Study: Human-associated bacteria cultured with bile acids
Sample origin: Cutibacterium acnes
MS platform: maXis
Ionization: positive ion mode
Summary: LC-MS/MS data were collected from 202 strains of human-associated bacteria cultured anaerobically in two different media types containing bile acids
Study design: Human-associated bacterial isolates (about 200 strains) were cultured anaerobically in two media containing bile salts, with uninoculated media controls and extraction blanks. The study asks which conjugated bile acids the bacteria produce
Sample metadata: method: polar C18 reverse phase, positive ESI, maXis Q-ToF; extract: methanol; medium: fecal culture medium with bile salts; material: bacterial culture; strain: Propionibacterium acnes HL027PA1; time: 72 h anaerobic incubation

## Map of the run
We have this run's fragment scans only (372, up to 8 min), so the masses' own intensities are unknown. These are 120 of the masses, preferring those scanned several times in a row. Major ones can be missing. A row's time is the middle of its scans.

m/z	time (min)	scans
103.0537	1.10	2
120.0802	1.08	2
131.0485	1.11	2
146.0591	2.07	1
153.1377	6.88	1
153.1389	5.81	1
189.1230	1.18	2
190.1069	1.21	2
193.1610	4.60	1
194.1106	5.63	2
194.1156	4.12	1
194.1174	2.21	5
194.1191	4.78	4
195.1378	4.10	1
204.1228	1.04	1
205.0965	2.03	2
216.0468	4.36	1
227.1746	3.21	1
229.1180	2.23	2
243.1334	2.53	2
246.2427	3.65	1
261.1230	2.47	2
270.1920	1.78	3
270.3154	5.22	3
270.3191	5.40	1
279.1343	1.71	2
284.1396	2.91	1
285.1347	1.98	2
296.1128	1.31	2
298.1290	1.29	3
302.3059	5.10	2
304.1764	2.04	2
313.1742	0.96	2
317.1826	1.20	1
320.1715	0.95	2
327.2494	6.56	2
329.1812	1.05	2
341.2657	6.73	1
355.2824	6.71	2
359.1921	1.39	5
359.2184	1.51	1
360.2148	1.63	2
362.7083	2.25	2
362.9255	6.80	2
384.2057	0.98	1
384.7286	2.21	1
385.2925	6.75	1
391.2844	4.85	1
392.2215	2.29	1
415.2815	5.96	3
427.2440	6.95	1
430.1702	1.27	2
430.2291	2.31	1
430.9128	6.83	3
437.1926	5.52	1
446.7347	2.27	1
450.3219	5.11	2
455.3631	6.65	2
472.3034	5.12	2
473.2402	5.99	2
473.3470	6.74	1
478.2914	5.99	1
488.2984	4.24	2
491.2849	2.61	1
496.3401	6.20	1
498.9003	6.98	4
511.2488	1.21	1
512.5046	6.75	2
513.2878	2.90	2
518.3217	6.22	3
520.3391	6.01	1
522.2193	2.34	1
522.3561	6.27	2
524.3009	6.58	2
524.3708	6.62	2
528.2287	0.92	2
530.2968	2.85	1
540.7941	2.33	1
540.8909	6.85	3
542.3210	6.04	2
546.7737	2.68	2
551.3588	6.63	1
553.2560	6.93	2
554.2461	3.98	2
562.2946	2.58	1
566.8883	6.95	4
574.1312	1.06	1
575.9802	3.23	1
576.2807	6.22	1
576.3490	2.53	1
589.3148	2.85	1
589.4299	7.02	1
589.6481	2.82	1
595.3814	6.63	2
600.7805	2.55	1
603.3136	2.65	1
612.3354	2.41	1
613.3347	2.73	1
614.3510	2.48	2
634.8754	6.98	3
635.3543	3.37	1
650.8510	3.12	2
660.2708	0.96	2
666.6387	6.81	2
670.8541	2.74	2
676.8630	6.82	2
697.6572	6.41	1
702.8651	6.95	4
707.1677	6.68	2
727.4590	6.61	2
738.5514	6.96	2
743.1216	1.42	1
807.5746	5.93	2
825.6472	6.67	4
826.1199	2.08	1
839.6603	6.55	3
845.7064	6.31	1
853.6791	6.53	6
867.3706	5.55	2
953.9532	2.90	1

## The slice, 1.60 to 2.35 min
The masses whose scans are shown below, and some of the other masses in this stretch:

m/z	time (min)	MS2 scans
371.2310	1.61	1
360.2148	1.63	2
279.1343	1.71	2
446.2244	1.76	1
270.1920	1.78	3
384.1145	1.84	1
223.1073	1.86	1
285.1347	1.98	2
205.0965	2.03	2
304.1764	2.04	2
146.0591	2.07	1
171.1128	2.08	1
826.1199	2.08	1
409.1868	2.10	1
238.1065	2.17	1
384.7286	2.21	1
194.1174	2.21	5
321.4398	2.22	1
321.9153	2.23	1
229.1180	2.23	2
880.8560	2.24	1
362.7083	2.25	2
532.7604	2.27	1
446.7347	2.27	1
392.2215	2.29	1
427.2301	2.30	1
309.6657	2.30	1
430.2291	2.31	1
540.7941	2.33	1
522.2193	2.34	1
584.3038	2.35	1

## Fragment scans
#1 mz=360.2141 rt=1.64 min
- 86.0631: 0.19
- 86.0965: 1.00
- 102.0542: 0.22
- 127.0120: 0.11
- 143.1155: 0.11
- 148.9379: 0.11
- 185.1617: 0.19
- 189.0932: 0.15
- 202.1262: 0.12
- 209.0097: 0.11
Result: Tentatively Leu-Val-Glu, CC(C)CC(N)C(=O)NC(C(=O)NC(CCC(=O)O)C(=O)O)C(C)C or a related isomer (C16H29N3O6, [M+H]+). This scan alone may not settle the call.
Fragment ions:
- 86.0965 C5H12N+
- 102.0542 C4H8NO2+
Ranked candidates for C16H29N3O6 [M+H]+:
- 0.23 Leu-Val-Glu, CC(C)CC(N)C(=O)NC(C(=O)NC(CCC(=O)O)C(=O)O)C(C)C
- 0.10 Ile-Val-Glu, CCC(C)C(N)C(=O)NC(C(=O)NC(CCC(=O)O)C(=O)O)C(C)C
- 0.67 not listed

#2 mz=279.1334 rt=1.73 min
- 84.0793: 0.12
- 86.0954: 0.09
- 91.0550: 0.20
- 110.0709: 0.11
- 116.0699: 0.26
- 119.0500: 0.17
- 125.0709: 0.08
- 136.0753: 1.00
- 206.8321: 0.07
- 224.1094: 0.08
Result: Ion C14H19N2O4+, likely [M+H]+ of C14H18N2O4; structure open.
Fragment ions:
- 86.0954 C5H12N+
- 116.0699 C5H10NO2+
- 125.0709 C6H9N2O+
- 136.0753 C8H10NO+

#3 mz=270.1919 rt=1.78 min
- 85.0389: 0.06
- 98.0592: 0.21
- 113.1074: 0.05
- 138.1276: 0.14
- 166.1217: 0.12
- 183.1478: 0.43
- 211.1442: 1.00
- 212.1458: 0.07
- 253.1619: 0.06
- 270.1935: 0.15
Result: Tentatively cyclo(L-Leu-Arg), CC(C)CC1NC(=O)C(CCCNC(=N)N)NC1=O or a related isomer (C12H23N5O2, [M+H]+).
Fragment ions:
- 85.0389 C3H5N2O+
- 98.0592 C5H8NO+
- 113.1074 C6H13N2+
- 138.1276 C9H16N+
- 166.1217 C10H16NO+
- 183.1478 C10H19N2O+
- 211.1442 C11H19N2O2+
- 270.1935 C12H24N5O2+ (precursor)
Ranked candidates for C12H23N5O2 [M+H]+:
- 0.44 cyclo(L-Leu-Arg), CC(C)CC1NC(=O)C(CCCNC(=N)N)NC1=O
- 0.07 CCC(C)C1NC(=O)C(CCCNC(=N)N)NC1=O (in silico)
- 0.49 not listed

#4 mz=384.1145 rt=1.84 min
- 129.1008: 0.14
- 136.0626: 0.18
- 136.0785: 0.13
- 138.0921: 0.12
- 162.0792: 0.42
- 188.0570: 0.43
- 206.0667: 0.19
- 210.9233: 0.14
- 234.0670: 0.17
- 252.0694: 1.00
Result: Tentatively S-N6-succinyladenosine, O=C(O)CC(Nc1ncnc2c1ncn2C1OC(CO)C(O)C1O)C(=O)O (C14H17N5O8, [M+H]+). Class: Purine nucleosides.
Fragment ions:
- 129.1008 C6H13N2O+
- 136.0626 C7H8N2O+•
- 206.0667 C8H8N5O2+
Ranked candidates for C14H17N5O8 [M+H]+:
- 0.65 S-N6-succinyladenosine, O=C(O)CC(Nc1ncnc2c1ncn2C1OC(CO)C(O)C1O)C(=O)O
- 0.35 not listed

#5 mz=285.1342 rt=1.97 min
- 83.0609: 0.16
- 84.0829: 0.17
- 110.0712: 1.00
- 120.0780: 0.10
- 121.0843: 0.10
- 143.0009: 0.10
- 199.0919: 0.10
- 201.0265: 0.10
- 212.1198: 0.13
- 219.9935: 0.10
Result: Ion C15H17N4O2+, likely [M+H]+ of C15H16N4O2; structure open. This scan alone may not settle the call.
Fragment ions:
- 83.0609 C4H7N2+
- 110.0712 C5H8N3+
Ranked candidates for C15H16N4O2 [M+H]+:
- 0.25 CYCLO(-HIS-PHE), O=C1NC(Cc2cnc[nH]2)C(=O)NC1Cc1ccccc1
- 0.75 not listed

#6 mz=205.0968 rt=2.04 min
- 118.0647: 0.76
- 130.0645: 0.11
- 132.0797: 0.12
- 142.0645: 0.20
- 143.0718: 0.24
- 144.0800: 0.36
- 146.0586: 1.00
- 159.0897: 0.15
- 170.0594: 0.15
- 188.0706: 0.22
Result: Tryptophan, C11H12N2O2, [M+H]+, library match (level 2). SMILES NC(Cc1c[nH]c2ccccc12)C(=O)O.
Fragment ions:
- 118.0647 C8H8N+ (piece *c1c[nH]c2ccccc12)
- 130.0645 C9H8N+ indolylmethyl (quinolinium)
- 132.0797 C9H10N+ (piece *Cc1c[nH]c2ccccc12)
- 142.0645 C10H8N+
- 143.0718 C10H9N+•
- 144.0800 C10H10N+
- 146.0586 C9H8NO+
- 170.0594 C11H8NO+
- 188.0706 C11H10NO2+

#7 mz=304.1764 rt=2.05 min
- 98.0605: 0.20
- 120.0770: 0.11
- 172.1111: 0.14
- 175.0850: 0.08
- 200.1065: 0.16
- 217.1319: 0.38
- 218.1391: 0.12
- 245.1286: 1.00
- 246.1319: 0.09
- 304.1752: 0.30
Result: [M+H]+ of C15H21N5O2; probably N=C(N)NCCCC1NC(=O)C(Cc2ccccc2)NC1=O or a near isomer.
Fragment ions:
- 98.0605 C5H8NO+
- 120.0770 C3H10N3O2+
- 172.1111 C12H14N+
- 175.0850 C10H11N2O+
- 200.1065 C13H14NO+
- 217.1319 C13H17N2O+
- 218.1391 C11H16N5+
- 245.1286 C14H17N2O2+
- 304.1752 C15H22N5O2+ (precursor)

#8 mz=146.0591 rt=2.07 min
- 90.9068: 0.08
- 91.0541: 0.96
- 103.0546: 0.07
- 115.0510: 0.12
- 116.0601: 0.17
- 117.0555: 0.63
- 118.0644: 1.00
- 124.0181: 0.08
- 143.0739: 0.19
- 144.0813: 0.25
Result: Tentative composition C9H8NO+. This scan alone may not settle the call.
Fragment ions:
- 91.0541 C7H7+
- 103.0546 C8H7+
- 118.0644 C8H8N+

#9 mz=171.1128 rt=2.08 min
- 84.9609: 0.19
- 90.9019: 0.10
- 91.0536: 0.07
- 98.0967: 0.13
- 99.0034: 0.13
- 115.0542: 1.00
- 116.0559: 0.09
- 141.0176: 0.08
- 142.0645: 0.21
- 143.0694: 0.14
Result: Tentative composition C8H15N2O2+. Much of the strong signal is not assigned to this ion.

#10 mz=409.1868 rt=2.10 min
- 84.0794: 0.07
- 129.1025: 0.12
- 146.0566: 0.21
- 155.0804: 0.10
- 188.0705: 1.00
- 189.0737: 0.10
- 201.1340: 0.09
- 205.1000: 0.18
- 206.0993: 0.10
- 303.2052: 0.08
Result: Comes out with scan 6, and together they fit one molecule, C11H12N2O2, as [M+H]+ there and [2M+H]+ here. So this ion is probably C22H25N4O4+.
Fragment ions:
- 129.1025 C6H13N2O+
- 155.0804 C7H11N2O2+
- 188.0705 C11H10NO2+
- 201.1340 C8H17N4O2+
- 205.1000 C16H13+

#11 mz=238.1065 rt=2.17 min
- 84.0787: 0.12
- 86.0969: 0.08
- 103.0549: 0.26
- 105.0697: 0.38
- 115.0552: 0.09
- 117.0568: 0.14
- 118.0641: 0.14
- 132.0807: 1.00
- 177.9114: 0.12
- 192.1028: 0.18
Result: Ion C12H16NO4+, likely [M+H]+ of C12H15NO4; structure open. This scan alone may not settle the call.
Fragment ions:
- 86.0969 C5H12N+
- 105.0697 C8H9+
- 117.0568 C8H7N+•
- 118.0641 C8H8N+
- 132.0807 C9H10N+
Ranked candidates for C12H15NO4 [M+H]+:
- 0.12 2-[(2-methoxyacetyl)amino]-3-phenylpropanoic acid, COCC(=O)NC(Cc1ccccc1)C(=O)O
- 0.05 N-lactoyl-phenylalanine, CC(O)C(=O)NC(Cc1ccccc1)C(=O)O
- 0.83 not listed

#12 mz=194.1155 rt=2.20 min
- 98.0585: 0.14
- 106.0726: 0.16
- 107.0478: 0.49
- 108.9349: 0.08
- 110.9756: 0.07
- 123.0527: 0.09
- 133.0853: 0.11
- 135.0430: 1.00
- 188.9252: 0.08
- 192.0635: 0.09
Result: No formula scored well. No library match.

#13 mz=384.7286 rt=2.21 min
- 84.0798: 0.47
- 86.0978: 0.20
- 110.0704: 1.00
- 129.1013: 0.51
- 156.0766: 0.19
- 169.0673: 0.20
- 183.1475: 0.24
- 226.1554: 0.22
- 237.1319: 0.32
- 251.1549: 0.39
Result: Low-mass fragments fit 110.0704 C5H8N3+, 84.0798 C5H10N+. Often a marker: 110.0704 (histidine immonium), 84.0798 (lysine or pipecolate immonium); isomers are possible. No formula scored well. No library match.

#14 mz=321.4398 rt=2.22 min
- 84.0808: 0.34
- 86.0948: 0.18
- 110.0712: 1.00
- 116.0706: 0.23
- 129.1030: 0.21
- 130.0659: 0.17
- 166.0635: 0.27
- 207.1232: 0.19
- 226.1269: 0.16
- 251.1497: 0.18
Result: Low-mass fragments fit 116.0706 C5H10NO2+, 84.0808 C5H10N+. Often a marker: 84.0808 (lysine or pipecolate immonium); isomers are possible. No formula scored well. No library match.

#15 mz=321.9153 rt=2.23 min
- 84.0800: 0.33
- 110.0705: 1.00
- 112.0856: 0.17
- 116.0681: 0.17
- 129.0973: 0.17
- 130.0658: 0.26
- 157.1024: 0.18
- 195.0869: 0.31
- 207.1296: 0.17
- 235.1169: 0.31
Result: Low-mass fragments fit 112.0856 C5H10N3+, 110.0705 C5H8N3+, 84.0800 C5H10N+. Often a marker: 110.0705 (histidine immonium), 84.0800 (lysine or pipecolate immonium); isomers are possible. No formula scored well. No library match.

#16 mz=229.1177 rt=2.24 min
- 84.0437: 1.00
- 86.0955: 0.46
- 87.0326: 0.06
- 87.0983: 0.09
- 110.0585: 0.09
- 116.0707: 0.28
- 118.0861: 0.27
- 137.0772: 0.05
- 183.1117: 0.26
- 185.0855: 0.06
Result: Ion C10H17N2O4+, likely [M+H]+ of C10H16N2O4; structure open.
Fragment ions:
- 84.0437 C4H6NO+
- 86.0955 C5H12N+
- 116.0707 C5H10NO2+
- 118.0861 C5H12NO2+
- 183.1117 C9H15N2O2+

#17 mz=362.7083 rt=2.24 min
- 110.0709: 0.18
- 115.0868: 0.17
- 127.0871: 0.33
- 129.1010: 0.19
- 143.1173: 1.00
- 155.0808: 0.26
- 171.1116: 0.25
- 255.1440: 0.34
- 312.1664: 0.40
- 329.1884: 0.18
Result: Low-mass fragments fit 127.0871 C6H11N2O+, 115.0868 C5H11N2O+. No formula scored well. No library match.

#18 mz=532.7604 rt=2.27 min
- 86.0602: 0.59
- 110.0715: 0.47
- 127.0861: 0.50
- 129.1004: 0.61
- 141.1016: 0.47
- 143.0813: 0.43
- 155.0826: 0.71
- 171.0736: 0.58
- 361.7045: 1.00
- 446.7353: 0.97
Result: Low-mass fragments fit 86.0602 C4H8NO+. No formula scored well. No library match.

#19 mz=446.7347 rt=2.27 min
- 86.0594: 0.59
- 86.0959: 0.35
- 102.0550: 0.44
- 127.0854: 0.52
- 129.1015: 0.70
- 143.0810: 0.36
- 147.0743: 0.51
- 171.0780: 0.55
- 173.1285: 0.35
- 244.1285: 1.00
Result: Low-mass fragments fit 143.0810 C6H11N2O2+, 102.0550 C4H8NO2+, 86.0959 C5H12N+, 86.0594 C4H8NO+. Often a marker: 86.0959 (leucine or isoleucine immonium); isomers are possible. No formula scored well. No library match.

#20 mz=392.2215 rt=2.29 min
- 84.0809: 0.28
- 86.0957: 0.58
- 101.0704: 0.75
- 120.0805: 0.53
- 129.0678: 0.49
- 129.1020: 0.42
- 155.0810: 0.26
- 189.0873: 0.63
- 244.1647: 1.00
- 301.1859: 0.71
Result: Low-mass fragments fit 129.1020 C6H13N2O+, 120.0805 C8H10N+, 101.0704 C4H9N2O+, 86.0957 C5H12N+, 84.0809 C5H10N+. Often a marker: 120.0805 (phenylalanine immonium), 86.0957 (leucine or isoleucine immonium), 84.0809 (lysine or pipecolate immonium); isomers are possible. No formula scored well. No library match.

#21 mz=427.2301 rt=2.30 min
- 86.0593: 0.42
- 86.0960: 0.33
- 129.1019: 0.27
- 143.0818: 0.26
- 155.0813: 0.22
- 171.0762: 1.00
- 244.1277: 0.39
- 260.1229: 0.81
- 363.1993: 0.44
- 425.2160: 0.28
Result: Low-mass fragments fit 129.1019 C6H13N2O+, 86.0960 C5H12N+, 86.0593 C4H8NO+. Often a marker: 86.0960 (leucine or isoleucine immonium); isomers are possible. No formula scored well. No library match.

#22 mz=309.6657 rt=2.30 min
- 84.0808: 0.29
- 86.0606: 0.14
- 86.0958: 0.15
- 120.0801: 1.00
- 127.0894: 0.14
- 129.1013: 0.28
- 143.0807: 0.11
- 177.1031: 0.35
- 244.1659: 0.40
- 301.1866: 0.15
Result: Low-mass fragments fit 86.0958 C5H12N+, 86.0606 C4H8NO+, 84.0808 C5H10N+. Often a marker: 84.0808 (lysine or pipecolate immonium); isomers are possible. No formula scored well. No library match.

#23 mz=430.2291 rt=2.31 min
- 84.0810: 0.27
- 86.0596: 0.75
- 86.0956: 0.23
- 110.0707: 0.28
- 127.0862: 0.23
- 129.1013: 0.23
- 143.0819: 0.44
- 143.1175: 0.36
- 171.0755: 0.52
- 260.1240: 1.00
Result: Tentative composition C18H32N5O7+.
Fragment ions:
- 84.0810 C5H10N+
- 86.0596 C4H8NO+
- 86.0956 C5H12N+
- 110.0707 C5H8N3+
- 127.0862 C6H11N2O+
- 129.1013 C6H13N2O+
- 143.0819 C6H11N2O2+
- 143.1175 C7H15N2O+
- 171.0755 C7H11N2O3+
- 260.1240 C10H18N3O5+

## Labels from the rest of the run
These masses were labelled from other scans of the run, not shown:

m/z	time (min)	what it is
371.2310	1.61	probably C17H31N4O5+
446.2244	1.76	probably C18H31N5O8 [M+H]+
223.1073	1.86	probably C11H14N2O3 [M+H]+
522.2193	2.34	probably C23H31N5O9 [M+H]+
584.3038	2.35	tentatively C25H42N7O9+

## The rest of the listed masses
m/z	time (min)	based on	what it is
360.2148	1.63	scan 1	tentatively Leu-Val-Glu or an isomer, C16H29N3O6 [M+H]+
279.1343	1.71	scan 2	probably C14H18N2O4 [M+H]+
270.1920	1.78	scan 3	tentatively cyclo(L-Leu-Arg) or an isomer, C12H23N5O2 [M+H]+
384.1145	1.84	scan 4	tentatively S-N6-succinyladenosine, C14H17N5O8 [M+H]+
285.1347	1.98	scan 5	probably C15H16N4O2 [M+H]+
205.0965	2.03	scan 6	putatively Tryptophan, C11H12N2O2 [M+H]+
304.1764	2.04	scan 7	likely N=C(N)NCCCC1NC(=O)C(Cc2ccccc2)NC1=O or an isomer, C15H21N5O2 [M+H]+
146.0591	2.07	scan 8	tentatively C9H8NO+
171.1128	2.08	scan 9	tentatively C8H15N2O2+ (the spectrum may be mixed)
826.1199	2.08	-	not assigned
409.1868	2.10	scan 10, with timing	probably [2M+H]+ of the molecule that gives 205.0965 (putatively Tryptophan)
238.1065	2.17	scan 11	probably C12H15NO4 [M+H]+
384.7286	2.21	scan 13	not assigned
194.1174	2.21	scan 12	not assigned
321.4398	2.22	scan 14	not assigned
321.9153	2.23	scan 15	not assigned
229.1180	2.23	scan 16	probably C10H16N2O4 [M+H]+
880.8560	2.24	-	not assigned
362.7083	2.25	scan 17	not assigned
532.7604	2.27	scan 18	not assigned
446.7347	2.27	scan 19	not assigned
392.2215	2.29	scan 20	not assigned
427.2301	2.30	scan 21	not assigned
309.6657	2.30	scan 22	not assigned
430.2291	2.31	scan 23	tentatively C18H32N5O7+
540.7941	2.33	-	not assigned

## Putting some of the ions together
- At 2.03 min, 2 masses probably come from one molecule, putatively Tryptophan (C11H12N2O2): 205.0965 [M+H]+ and 409.1868 [2M+H]+.